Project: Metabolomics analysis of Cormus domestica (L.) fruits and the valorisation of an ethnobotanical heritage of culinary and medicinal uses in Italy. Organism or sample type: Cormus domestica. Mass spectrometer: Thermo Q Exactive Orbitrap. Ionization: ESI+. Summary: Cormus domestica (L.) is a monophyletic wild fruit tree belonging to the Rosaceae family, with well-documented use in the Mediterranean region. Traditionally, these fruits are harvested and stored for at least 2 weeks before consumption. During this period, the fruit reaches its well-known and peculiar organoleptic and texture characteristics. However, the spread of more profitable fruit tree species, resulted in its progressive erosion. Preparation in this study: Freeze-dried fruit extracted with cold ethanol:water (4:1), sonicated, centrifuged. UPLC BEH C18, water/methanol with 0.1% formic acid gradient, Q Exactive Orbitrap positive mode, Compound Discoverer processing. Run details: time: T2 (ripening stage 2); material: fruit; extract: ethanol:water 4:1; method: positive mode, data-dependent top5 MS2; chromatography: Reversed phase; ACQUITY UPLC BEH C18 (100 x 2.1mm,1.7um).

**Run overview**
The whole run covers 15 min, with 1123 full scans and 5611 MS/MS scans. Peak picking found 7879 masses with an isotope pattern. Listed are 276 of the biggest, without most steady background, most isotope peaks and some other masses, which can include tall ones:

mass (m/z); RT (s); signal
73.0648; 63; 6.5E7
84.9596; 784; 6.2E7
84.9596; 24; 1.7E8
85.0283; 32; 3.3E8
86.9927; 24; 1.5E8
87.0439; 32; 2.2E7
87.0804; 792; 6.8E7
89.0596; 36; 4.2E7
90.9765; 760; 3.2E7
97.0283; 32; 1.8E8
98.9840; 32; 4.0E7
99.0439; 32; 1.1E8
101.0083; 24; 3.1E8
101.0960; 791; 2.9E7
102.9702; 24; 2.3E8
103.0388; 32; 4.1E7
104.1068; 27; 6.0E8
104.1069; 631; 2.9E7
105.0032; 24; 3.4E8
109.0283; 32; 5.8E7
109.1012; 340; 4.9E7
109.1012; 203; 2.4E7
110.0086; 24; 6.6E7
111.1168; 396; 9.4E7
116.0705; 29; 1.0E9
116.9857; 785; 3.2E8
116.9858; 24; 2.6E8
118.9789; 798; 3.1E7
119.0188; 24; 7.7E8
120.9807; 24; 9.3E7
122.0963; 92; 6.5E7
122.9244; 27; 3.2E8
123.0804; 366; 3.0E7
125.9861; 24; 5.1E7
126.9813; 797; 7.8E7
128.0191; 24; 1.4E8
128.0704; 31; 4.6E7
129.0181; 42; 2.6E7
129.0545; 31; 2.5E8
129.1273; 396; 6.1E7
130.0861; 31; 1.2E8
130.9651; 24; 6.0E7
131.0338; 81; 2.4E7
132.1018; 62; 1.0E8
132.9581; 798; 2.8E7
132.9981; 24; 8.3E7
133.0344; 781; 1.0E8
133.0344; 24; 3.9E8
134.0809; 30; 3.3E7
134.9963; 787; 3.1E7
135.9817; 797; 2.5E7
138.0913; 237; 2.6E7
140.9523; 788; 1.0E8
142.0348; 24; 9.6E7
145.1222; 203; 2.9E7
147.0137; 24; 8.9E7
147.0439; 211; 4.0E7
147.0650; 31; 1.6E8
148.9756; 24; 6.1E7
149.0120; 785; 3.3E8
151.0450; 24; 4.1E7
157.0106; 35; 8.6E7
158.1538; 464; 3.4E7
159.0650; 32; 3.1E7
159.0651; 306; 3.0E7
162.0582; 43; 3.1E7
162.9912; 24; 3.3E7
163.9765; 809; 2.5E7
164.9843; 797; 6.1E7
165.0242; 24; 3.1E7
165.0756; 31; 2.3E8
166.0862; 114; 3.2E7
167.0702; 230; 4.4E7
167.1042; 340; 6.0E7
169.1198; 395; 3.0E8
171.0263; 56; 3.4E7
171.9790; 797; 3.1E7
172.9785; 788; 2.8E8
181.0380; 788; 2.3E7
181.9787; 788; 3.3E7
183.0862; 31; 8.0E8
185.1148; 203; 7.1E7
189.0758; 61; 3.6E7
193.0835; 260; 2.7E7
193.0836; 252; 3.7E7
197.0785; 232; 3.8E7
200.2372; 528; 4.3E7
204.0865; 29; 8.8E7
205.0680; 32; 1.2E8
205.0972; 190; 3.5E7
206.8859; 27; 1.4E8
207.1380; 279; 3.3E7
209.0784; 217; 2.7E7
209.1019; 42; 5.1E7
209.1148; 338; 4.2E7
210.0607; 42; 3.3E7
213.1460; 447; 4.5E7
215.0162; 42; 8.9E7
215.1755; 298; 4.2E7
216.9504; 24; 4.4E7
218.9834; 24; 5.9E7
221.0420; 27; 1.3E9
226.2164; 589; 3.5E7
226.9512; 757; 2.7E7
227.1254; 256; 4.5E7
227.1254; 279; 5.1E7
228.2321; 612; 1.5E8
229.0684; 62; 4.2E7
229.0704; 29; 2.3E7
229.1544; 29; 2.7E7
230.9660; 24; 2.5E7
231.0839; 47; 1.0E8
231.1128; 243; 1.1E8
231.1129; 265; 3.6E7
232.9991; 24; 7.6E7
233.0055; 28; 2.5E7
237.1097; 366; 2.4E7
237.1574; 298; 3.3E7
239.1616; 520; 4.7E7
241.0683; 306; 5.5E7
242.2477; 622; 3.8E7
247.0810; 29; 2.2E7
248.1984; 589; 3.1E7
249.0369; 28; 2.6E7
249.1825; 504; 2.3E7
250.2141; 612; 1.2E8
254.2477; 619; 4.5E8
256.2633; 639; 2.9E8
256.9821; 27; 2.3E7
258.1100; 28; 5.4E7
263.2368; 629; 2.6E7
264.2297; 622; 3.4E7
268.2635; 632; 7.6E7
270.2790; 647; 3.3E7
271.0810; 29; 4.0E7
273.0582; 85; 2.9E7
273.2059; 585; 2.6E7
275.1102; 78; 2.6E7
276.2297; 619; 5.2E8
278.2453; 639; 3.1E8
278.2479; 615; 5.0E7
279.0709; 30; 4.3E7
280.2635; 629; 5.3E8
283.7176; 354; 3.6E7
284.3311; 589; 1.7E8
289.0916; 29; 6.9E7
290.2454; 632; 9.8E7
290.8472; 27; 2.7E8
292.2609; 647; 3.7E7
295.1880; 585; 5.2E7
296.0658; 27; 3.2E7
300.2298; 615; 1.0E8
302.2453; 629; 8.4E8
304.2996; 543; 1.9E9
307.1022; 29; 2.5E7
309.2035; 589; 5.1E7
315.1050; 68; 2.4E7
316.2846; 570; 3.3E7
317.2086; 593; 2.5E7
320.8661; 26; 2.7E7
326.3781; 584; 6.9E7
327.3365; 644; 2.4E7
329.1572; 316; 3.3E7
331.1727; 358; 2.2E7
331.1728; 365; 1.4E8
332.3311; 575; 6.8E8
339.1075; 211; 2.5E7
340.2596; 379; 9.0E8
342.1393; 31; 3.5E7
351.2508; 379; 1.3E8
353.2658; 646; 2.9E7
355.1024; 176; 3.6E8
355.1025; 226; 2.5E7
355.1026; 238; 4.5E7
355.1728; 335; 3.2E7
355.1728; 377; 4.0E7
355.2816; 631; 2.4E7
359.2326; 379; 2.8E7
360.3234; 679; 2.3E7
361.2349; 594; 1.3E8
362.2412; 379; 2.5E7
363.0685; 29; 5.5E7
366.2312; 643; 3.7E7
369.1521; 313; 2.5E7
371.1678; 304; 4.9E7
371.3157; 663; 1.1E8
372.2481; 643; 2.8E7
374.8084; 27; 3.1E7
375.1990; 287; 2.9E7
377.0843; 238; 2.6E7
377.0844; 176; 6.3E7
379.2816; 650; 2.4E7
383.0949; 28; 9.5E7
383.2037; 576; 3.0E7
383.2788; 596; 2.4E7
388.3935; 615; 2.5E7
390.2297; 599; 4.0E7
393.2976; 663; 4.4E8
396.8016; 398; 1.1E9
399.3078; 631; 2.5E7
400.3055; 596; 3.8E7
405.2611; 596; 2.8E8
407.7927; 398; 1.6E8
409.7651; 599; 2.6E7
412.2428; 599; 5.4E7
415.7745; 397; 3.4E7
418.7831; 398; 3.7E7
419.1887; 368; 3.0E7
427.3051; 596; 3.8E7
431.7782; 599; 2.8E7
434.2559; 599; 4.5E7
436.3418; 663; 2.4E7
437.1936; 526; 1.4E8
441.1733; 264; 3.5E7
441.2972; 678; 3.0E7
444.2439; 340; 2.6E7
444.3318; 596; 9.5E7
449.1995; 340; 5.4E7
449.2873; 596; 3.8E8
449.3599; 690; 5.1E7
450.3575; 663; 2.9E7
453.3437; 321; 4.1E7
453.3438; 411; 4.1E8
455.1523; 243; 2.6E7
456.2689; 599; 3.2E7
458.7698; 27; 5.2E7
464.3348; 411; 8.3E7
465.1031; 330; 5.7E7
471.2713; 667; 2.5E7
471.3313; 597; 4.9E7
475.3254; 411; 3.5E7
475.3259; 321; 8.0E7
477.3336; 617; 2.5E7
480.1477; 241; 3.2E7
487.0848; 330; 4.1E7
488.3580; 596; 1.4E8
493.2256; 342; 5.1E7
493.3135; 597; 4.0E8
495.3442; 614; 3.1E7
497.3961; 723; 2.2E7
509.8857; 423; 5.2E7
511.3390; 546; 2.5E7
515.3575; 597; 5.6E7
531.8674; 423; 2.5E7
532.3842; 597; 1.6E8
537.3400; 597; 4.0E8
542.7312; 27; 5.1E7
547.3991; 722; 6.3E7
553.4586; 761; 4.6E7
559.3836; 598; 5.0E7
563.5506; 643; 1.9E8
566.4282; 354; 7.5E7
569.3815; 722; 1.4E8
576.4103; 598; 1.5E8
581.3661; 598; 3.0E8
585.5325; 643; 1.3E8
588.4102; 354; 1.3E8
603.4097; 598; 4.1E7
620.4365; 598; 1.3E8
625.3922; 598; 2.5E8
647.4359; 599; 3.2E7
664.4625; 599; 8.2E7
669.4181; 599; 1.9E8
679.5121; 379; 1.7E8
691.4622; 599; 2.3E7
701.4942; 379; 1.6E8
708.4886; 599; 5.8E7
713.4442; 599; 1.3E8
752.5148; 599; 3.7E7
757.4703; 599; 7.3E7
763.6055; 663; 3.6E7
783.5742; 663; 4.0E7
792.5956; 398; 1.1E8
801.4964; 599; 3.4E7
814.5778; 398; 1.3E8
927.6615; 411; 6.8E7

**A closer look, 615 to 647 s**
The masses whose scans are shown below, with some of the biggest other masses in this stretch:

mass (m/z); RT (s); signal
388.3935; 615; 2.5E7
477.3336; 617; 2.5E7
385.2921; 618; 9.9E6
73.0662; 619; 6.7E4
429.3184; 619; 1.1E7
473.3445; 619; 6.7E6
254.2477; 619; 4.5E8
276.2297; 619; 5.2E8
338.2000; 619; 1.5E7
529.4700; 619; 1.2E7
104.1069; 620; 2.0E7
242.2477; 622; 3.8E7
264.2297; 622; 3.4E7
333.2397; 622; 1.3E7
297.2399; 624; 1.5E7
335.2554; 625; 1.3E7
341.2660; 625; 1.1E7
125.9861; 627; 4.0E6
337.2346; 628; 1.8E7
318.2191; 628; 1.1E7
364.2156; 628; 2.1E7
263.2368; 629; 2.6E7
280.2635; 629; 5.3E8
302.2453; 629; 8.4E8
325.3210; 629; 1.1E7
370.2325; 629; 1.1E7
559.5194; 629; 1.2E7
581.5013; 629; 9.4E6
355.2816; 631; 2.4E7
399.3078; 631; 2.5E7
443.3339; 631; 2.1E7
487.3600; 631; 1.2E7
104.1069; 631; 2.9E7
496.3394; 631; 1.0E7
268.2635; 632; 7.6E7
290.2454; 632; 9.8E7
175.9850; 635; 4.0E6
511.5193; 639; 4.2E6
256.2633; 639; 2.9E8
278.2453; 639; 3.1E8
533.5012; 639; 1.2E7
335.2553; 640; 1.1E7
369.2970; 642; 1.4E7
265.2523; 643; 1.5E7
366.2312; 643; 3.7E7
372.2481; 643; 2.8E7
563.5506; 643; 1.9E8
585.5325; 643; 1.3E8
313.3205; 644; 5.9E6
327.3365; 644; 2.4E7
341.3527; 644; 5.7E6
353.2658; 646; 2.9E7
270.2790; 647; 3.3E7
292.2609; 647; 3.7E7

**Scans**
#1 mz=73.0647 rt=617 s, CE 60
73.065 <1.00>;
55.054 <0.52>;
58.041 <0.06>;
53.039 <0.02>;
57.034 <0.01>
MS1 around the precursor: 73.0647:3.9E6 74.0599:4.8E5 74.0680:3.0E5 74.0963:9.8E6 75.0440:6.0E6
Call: Losses from the precursor: H2O to 55.054. C4H9O+; most likely C4H8O as [M+H]+. No structure assigned. Class: Organooxygen compounds.
Chance of each structure for C4H8O [M+H]+:
- Butanone, CCC(C)=O 33%
- 2-methylpropanal, CC(C)C=O 11%
- other 56%

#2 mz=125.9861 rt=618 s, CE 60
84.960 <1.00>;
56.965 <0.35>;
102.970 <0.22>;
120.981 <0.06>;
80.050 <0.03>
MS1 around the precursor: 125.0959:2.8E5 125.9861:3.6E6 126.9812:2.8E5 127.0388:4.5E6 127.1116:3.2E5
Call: Likely calcium adduct ion: CaC3H4NO2+.

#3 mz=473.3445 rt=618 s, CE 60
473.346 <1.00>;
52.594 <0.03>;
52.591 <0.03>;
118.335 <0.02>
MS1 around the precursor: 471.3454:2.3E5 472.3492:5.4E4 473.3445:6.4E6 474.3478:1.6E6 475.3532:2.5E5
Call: Ion formula C24H50NaO7+; adduct and structure open. Another ion of the same compound would help confirm this.

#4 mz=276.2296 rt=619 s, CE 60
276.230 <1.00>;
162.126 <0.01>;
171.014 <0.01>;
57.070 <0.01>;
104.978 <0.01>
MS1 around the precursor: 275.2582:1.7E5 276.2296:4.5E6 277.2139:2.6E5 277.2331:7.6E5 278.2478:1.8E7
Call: Ion formula C16H31NNaO+; adduct and structure open. Another ion of the same compound would help confirm this.

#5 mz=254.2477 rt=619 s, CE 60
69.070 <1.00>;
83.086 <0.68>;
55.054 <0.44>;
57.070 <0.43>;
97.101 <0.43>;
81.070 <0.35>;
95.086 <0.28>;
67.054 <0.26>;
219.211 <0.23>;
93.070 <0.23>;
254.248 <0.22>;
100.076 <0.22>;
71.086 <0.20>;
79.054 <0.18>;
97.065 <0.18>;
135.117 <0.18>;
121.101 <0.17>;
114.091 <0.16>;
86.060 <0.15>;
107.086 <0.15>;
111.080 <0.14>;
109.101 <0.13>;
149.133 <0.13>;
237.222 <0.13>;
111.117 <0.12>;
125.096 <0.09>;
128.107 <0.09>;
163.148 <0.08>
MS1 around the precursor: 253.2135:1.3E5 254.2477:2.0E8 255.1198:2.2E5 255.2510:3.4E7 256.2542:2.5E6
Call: Appears at about the same time as scan 4, and the two masses fit one molecule, C16H31NO, as [M+Na]+ there and [M+H]+ here. Losses from the precursor: NH3 to 237.222, H2O + NH3 to 219.211. Assigned ions: 83.086 C6H11+, 69.070 C5H9+, 57.070 C4H9+, 55.054 C4H7+. A weak lead: FA 16:1 amide, C16H31NO, [M+H]+.

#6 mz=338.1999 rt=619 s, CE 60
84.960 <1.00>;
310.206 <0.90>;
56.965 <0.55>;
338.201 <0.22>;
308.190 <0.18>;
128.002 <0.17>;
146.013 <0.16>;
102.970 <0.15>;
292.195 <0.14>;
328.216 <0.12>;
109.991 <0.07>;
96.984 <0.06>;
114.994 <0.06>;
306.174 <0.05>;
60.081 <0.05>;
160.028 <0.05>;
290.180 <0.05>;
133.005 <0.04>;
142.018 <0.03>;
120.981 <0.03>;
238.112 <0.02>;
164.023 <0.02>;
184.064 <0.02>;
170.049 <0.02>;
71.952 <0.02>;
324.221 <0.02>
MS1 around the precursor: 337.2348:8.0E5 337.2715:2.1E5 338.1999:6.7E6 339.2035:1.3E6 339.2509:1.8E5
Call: Losses from the precursor: CO to 310.206, CH2O to 308.190, CH2O2 to 292.195.

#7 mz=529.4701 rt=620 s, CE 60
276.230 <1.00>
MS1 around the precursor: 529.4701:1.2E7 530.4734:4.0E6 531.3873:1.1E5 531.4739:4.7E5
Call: Comes out with scan 5, and together they fit one molecule, C16H31NO, as [M+H]+ there and [2M+Na]+ here. A weak lead: FA 16:1 amide, C16H31NO, [2M+Na]+. Another ion of the same compound would help confirm this.

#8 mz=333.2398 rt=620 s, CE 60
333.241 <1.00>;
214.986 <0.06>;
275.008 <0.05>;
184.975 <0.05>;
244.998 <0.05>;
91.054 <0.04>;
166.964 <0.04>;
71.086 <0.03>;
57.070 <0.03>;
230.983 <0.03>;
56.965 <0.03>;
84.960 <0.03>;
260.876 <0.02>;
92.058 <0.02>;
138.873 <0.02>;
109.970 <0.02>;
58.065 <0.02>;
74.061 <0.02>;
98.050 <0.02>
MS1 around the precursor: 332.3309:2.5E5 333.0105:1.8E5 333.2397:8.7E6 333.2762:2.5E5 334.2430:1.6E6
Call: Ion formula C19H34NaO3+; adduct and structure open. Another ion of the same compound would help confirm this.

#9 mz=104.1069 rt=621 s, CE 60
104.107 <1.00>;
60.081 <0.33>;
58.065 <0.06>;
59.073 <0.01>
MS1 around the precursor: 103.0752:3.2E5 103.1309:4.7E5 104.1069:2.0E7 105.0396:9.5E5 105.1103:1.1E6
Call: Losses from the precursor: C2H6O to 58.065. Tentatively Choline, C[N+](C)(C)CCO (C5H14NO, [M]+). Class: Organonitrogen compounds.
Chance of each structure for C5H14NO [M]+:
- Choline, C[N+](C)(C)CCO 69%
- other 31%

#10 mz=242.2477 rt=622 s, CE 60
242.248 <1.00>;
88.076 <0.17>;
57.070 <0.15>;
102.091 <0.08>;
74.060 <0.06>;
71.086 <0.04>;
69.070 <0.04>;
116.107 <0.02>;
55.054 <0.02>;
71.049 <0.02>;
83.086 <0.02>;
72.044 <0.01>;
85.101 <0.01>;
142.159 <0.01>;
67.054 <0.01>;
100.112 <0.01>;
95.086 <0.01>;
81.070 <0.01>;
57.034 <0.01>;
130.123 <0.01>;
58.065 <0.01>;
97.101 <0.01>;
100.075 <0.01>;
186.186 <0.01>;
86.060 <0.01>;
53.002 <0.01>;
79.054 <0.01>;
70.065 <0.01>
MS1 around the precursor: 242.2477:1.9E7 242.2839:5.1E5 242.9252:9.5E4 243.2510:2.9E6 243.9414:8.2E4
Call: Tentatively Pentadecanamide, CCCCCCCCCCCCCCC(N)=O or a related isomer (C15H31NO, [M+H]+). Class: Fatty Acyls.
Chance of each structure for C15H31NO [M+H]+:
- Pentadecanamide, CCCCCCCCCCCCCCC(N)=O 29%
- other 71%

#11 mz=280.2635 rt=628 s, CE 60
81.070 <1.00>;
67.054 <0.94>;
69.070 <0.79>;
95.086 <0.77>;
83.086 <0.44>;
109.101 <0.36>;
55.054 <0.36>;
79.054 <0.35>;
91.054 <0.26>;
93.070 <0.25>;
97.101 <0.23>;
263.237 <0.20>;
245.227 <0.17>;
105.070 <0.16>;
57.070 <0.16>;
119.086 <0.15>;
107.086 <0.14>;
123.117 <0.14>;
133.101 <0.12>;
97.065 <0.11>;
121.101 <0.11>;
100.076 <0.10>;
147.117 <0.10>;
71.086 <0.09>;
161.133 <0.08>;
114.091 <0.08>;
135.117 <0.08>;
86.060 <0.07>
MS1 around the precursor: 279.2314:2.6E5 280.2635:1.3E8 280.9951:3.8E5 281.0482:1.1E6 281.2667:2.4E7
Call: Fragments: 81.070 C6H9+, 67.054 C5H7+. Ion formula C18H34NO+; adduct and structure open.

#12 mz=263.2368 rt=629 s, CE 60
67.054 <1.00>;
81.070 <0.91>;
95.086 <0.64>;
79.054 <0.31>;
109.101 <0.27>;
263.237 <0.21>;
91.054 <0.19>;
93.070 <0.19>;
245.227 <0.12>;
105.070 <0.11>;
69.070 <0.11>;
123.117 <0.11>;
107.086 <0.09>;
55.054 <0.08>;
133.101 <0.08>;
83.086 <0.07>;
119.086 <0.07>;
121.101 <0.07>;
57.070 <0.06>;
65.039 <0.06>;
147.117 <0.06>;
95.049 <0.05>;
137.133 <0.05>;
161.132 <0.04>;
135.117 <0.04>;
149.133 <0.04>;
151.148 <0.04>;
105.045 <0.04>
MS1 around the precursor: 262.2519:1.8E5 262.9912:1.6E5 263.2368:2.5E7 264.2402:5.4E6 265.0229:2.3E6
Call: Comes out with scan 11, and together they fit one molecule, C18H33NO, as [M+H]+ there and [M+H-NH3]+ here. That would make the ion C18H31O+.

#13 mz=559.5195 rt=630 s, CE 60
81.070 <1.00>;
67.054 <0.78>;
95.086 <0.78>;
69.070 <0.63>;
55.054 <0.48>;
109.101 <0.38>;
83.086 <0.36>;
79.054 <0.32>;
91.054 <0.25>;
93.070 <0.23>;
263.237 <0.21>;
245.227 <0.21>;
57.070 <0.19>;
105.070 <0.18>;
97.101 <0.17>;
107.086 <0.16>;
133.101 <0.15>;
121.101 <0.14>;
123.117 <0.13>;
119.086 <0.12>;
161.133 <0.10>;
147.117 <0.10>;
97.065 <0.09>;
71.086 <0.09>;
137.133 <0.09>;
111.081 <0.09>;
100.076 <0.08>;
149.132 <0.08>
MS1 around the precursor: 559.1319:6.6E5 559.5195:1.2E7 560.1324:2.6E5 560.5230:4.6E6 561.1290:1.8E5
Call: Elutes with scan 11, and the two masses fit one molecule, C18H33NO, as [M+H]+ there and [2M+H]+ here. So this ion is probably C36H67N2O2+.

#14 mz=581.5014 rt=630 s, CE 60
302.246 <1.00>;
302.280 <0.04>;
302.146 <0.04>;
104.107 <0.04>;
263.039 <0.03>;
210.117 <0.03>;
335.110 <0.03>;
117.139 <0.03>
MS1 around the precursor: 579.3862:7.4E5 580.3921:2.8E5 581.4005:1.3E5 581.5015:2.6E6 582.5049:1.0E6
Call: Elutes with scan 11, and together they fit one molecule, C18H33NO, as [M+H]+ there and [2M+Na]+ here. That would make the ion C36H66N2NaO2+.

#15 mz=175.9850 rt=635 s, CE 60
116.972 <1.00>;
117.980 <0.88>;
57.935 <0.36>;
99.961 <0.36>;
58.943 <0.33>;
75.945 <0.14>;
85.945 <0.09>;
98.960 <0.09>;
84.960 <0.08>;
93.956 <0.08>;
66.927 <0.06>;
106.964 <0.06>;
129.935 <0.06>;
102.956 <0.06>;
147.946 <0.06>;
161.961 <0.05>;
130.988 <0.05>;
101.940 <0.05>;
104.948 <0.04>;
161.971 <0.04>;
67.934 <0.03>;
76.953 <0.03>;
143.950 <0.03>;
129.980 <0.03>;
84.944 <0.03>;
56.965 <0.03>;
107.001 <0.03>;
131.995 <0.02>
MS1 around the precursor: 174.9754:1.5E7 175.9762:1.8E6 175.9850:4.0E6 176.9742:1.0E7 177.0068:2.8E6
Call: Likely inorganic or metal-containing ion.

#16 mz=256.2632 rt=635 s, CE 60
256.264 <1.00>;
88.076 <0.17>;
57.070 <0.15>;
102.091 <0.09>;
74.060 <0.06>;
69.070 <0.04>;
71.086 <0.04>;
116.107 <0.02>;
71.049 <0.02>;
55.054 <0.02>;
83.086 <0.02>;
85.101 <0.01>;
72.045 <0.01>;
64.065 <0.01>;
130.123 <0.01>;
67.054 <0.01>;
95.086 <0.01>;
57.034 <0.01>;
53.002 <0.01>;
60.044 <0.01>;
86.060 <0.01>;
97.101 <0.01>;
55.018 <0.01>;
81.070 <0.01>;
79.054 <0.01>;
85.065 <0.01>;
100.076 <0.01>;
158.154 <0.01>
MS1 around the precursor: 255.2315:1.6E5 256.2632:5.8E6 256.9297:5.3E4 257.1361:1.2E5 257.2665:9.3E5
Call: [M+H]+ of Palmitamide (C16H33NO); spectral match. CCCCCCCCCCCCCCCC(N)=O Branching and double-bond position are not determined by this spectrum.

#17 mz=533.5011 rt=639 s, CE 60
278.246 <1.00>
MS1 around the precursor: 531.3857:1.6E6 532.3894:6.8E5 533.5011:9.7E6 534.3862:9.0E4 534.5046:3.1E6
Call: Elutes with scan 16, and together they fit one molecule, C16H33NO, as [M+H]+ there and [2M+Na]+ here. That would make the ion C32H66N2NaO2+.

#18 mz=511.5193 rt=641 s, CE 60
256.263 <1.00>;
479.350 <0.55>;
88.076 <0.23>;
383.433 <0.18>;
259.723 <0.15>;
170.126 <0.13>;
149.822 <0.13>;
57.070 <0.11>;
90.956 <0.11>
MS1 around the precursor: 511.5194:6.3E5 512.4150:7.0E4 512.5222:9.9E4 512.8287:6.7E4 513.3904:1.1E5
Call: Elutes with scan 16, and together they fit one molecule, C16H33NO, as [M+H]+ there and [2M+H]+ here. The ion is then C32H67N2O2+.

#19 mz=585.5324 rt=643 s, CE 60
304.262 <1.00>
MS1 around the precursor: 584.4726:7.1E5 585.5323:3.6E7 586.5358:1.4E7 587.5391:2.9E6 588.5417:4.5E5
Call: Ion formula C36H70N2NaO2+; adduct and structure open.

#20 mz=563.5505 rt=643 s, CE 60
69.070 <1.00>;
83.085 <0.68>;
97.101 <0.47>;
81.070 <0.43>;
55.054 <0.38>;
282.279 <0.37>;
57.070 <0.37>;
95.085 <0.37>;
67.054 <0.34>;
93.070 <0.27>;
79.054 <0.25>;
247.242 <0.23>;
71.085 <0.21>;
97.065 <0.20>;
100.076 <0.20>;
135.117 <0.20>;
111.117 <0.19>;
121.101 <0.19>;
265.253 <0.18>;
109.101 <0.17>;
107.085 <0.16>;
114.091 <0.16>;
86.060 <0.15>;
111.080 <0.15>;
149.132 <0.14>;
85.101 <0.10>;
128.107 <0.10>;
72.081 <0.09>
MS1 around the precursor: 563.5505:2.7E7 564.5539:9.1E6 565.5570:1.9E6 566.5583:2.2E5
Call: Ion formula C36H71N2O2+; adduct and structure open. Class: Fatty Acyls.

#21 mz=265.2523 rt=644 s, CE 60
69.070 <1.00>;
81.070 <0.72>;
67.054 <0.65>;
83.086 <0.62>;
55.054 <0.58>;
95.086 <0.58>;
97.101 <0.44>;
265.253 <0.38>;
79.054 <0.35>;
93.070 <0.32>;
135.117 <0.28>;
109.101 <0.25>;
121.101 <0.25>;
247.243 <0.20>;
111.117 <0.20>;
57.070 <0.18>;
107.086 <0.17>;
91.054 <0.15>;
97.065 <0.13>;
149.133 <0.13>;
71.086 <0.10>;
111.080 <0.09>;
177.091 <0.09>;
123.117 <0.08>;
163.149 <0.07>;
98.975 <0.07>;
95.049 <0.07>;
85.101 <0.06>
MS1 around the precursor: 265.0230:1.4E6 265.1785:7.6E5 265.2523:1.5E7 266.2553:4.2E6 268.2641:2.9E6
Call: Comes out with scan 20, which has this ion among its fragments, so it may be a piece formed before the scan. Going by this scan only: Assigned ions: 81.070 C6H9+, 69.070 C5H9+, 67.054 C5H7+. Ion formula C18H33O+; adduct and structure open. Class: Fatty Acyls.

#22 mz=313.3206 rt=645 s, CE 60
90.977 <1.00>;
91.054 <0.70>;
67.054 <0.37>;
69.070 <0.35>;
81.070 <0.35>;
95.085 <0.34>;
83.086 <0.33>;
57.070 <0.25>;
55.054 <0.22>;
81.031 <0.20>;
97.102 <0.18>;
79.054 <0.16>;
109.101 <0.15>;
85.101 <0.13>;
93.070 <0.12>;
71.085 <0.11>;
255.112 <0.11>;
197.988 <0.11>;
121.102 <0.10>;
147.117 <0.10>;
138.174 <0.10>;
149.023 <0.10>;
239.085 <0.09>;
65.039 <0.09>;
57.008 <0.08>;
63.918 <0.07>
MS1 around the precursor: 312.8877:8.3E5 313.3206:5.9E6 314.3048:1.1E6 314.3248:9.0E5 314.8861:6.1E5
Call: Ion formula probably C19H41N2O+. Another ion of the same compound would help confirm this.

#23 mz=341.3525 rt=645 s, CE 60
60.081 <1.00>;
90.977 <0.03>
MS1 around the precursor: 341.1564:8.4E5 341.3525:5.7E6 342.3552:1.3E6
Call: Ion formula C21H45N2O+; adduct and structure open.

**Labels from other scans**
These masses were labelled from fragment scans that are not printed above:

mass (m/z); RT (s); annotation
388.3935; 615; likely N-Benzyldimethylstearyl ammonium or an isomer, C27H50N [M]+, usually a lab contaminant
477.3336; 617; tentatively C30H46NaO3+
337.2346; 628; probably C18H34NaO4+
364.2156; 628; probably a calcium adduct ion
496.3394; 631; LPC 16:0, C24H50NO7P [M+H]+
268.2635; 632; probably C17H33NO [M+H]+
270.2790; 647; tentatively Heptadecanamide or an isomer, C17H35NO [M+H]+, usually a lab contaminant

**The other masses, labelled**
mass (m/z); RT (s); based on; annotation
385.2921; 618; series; likely an ethoxylated polymer, one of a series 44.026 Da apart in neutral mass
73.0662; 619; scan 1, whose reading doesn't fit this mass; unlabelled
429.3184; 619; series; likely an ethoxylated polymer, one of a series 44.026 Da apart in neutral mass
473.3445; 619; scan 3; probably C24H50NaO7+, in a PEG-type series, so probably a contaminant
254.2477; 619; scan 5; tentatively FA 16:1 amide, C16H31NO [M+H]+, usually a lab contaminant
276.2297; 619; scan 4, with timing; probably [M+Na]+ of the molecule that gives 254.2477 (tentatively FA 16:1 amide), usually a lab contaminant
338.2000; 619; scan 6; unlabelled
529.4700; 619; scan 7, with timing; probably [2M+Na]+ of the molecule that gives 254.2477 (tentatively FA 16:1 amide), usually a lab contaminant
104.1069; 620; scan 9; tentatively Choline, C5H14NO [M]+
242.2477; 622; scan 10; tentatively Pentadecanamide or an isomer, C15H31NO [M+H]+
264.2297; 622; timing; probably [M+Na]+ of the molecule that gives 242.2477 (tentatively Pentadecanamide or an isomer)
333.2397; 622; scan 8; probably C19H34NaO3+
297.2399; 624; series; likely an ethoxylated polymer, one of a series 44.026 Da apart in neutral mass
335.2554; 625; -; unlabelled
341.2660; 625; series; likely an ethoxylated polymer, one of a series 44.026 Da apart in neutral mass
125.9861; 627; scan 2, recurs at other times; probably a calcium adduct ion (perhaps background, or a peak's tail)
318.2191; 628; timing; probably [M+K]+ of the molecule that gives 280.2635 (C18H33NO)
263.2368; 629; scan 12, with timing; probably [M+H-NH3]+ of the molecule that gives 280.2635 (C18H33NO)
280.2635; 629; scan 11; C18H34NO+, which with 302.2453, 318.2191, 559.5194, 581.5013 and 263.2368 fits [M+H]+ of C18H33NO
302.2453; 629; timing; probably [M+Na]+ of the molecule that gives 280.2635 (C18H33NO)
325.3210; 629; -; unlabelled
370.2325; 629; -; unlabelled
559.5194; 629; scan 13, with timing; probably [2M+H]+ of the molecule that gives 280.2635 (C18H33NO)
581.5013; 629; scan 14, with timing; probably [2M+Na]+ of the molecule that gives 280.2635 (C18H33NO)
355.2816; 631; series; likely an ethoxylated polymer, one of a series 44.026 Da apart in neutral mass
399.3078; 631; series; likely an ethoxylated polymer, one of a series 44.026 Da apart in neutral mass
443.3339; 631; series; likely an ethoxylated polymer, one of a series 44.026 Da apart in neutral mass
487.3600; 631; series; likely an ethoxylated polymer, one of a series 44.026 Da apart in neutral mass
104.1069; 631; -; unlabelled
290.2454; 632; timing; probably [M+Na]+ of the molecule that gives 268.2635 (C17H33NO)
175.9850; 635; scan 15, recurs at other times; probably an inorganic or metal-containing ion (perhaps background, or a peak's tail)
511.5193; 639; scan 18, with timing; probably [2M+H]+ of the molecule that gives 256.2633 (putatively Palmitamide or an isomer), usually a lab contaminant
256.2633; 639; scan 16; putatively Palmitamide or an isomer, C16H33NO [M+H]+, usually a lab contaminant
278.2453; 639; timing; probably [M+Na]+ of the molecule that gives 256.2633 (putatively Palmitamide or an isomer), usually a lab contaminant
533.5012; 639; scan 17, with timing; probably [2M+Na]+ of the molecule that gives 256.2633 (putatively Palmitamide or an isomer), usually a lab contaminant
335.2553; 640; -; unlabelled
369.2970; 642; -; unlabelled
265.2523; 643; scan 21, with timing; C18H33O+, probably an in-source fragment of the molecule that gives 563.5506 (C36H71N2O2+)
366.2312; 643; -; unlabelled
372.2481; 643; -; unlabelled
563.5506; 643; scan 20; C36H71N2O2+
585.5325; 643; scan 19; C36H70N2NaO2+
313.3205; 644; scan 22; tentatively C19H41N2O+
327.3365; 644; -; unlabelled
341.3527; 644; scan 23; C21H45N2O+
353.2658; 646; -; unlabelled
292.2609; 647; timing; probably [M+Na]+ of the molecule that gives 270.2790 (tentatively Heptadecanamide or an isomer), usually a lab contaminant

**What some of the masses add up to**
- At 619 s, 3 masses probably come from one molecule, tentatively FA 16:1 amide (C16H31NO), usually a lab contaminant: 254.2477 [M+H]+, 276.2297 [M+Na]+ and 529.4700 [2M+Na]+.
- At 622 s, 2 masses probably come from one molecule, tentatively Pentadecanamide or an isomer (C15H31NO): 242.2477 [M+H]+ and 264.2297 [M+Na]+.
- At 629 s, 6 masses probably come from one molecule, C18H33NO: 280.2635 [M+H]+, 302.2453 [M+Na]+, 318.2191 [M+K]+, 559.5194 [2M+H]+, 581.5013 [2M+Na]+ and 263.2368 [M+H-NH3]+.
- At 632 s, 2 masses probably come from one molecule, C17H33NO: 268.2635 [M+H]+ and 290.2454 [M+Na]+.
- At 639 s, 4 masses probably come from one molecule, putatively Palmitamide or an isomer (C16H33NO), usually a lab contaminant: 256.2633 [M+H]+, 278.2453 [M+Na]+, 511.5193 [2M+H]+ and 533.5012 [2M+Na]+.
- At 647 s, 2 masses probably come from one molecule, tentatively Heptadecanamide or an isomer (C17H35NO), usually a lab contaminant: 270.2790 [M+H]+ and 292.2609 [M+Na]+.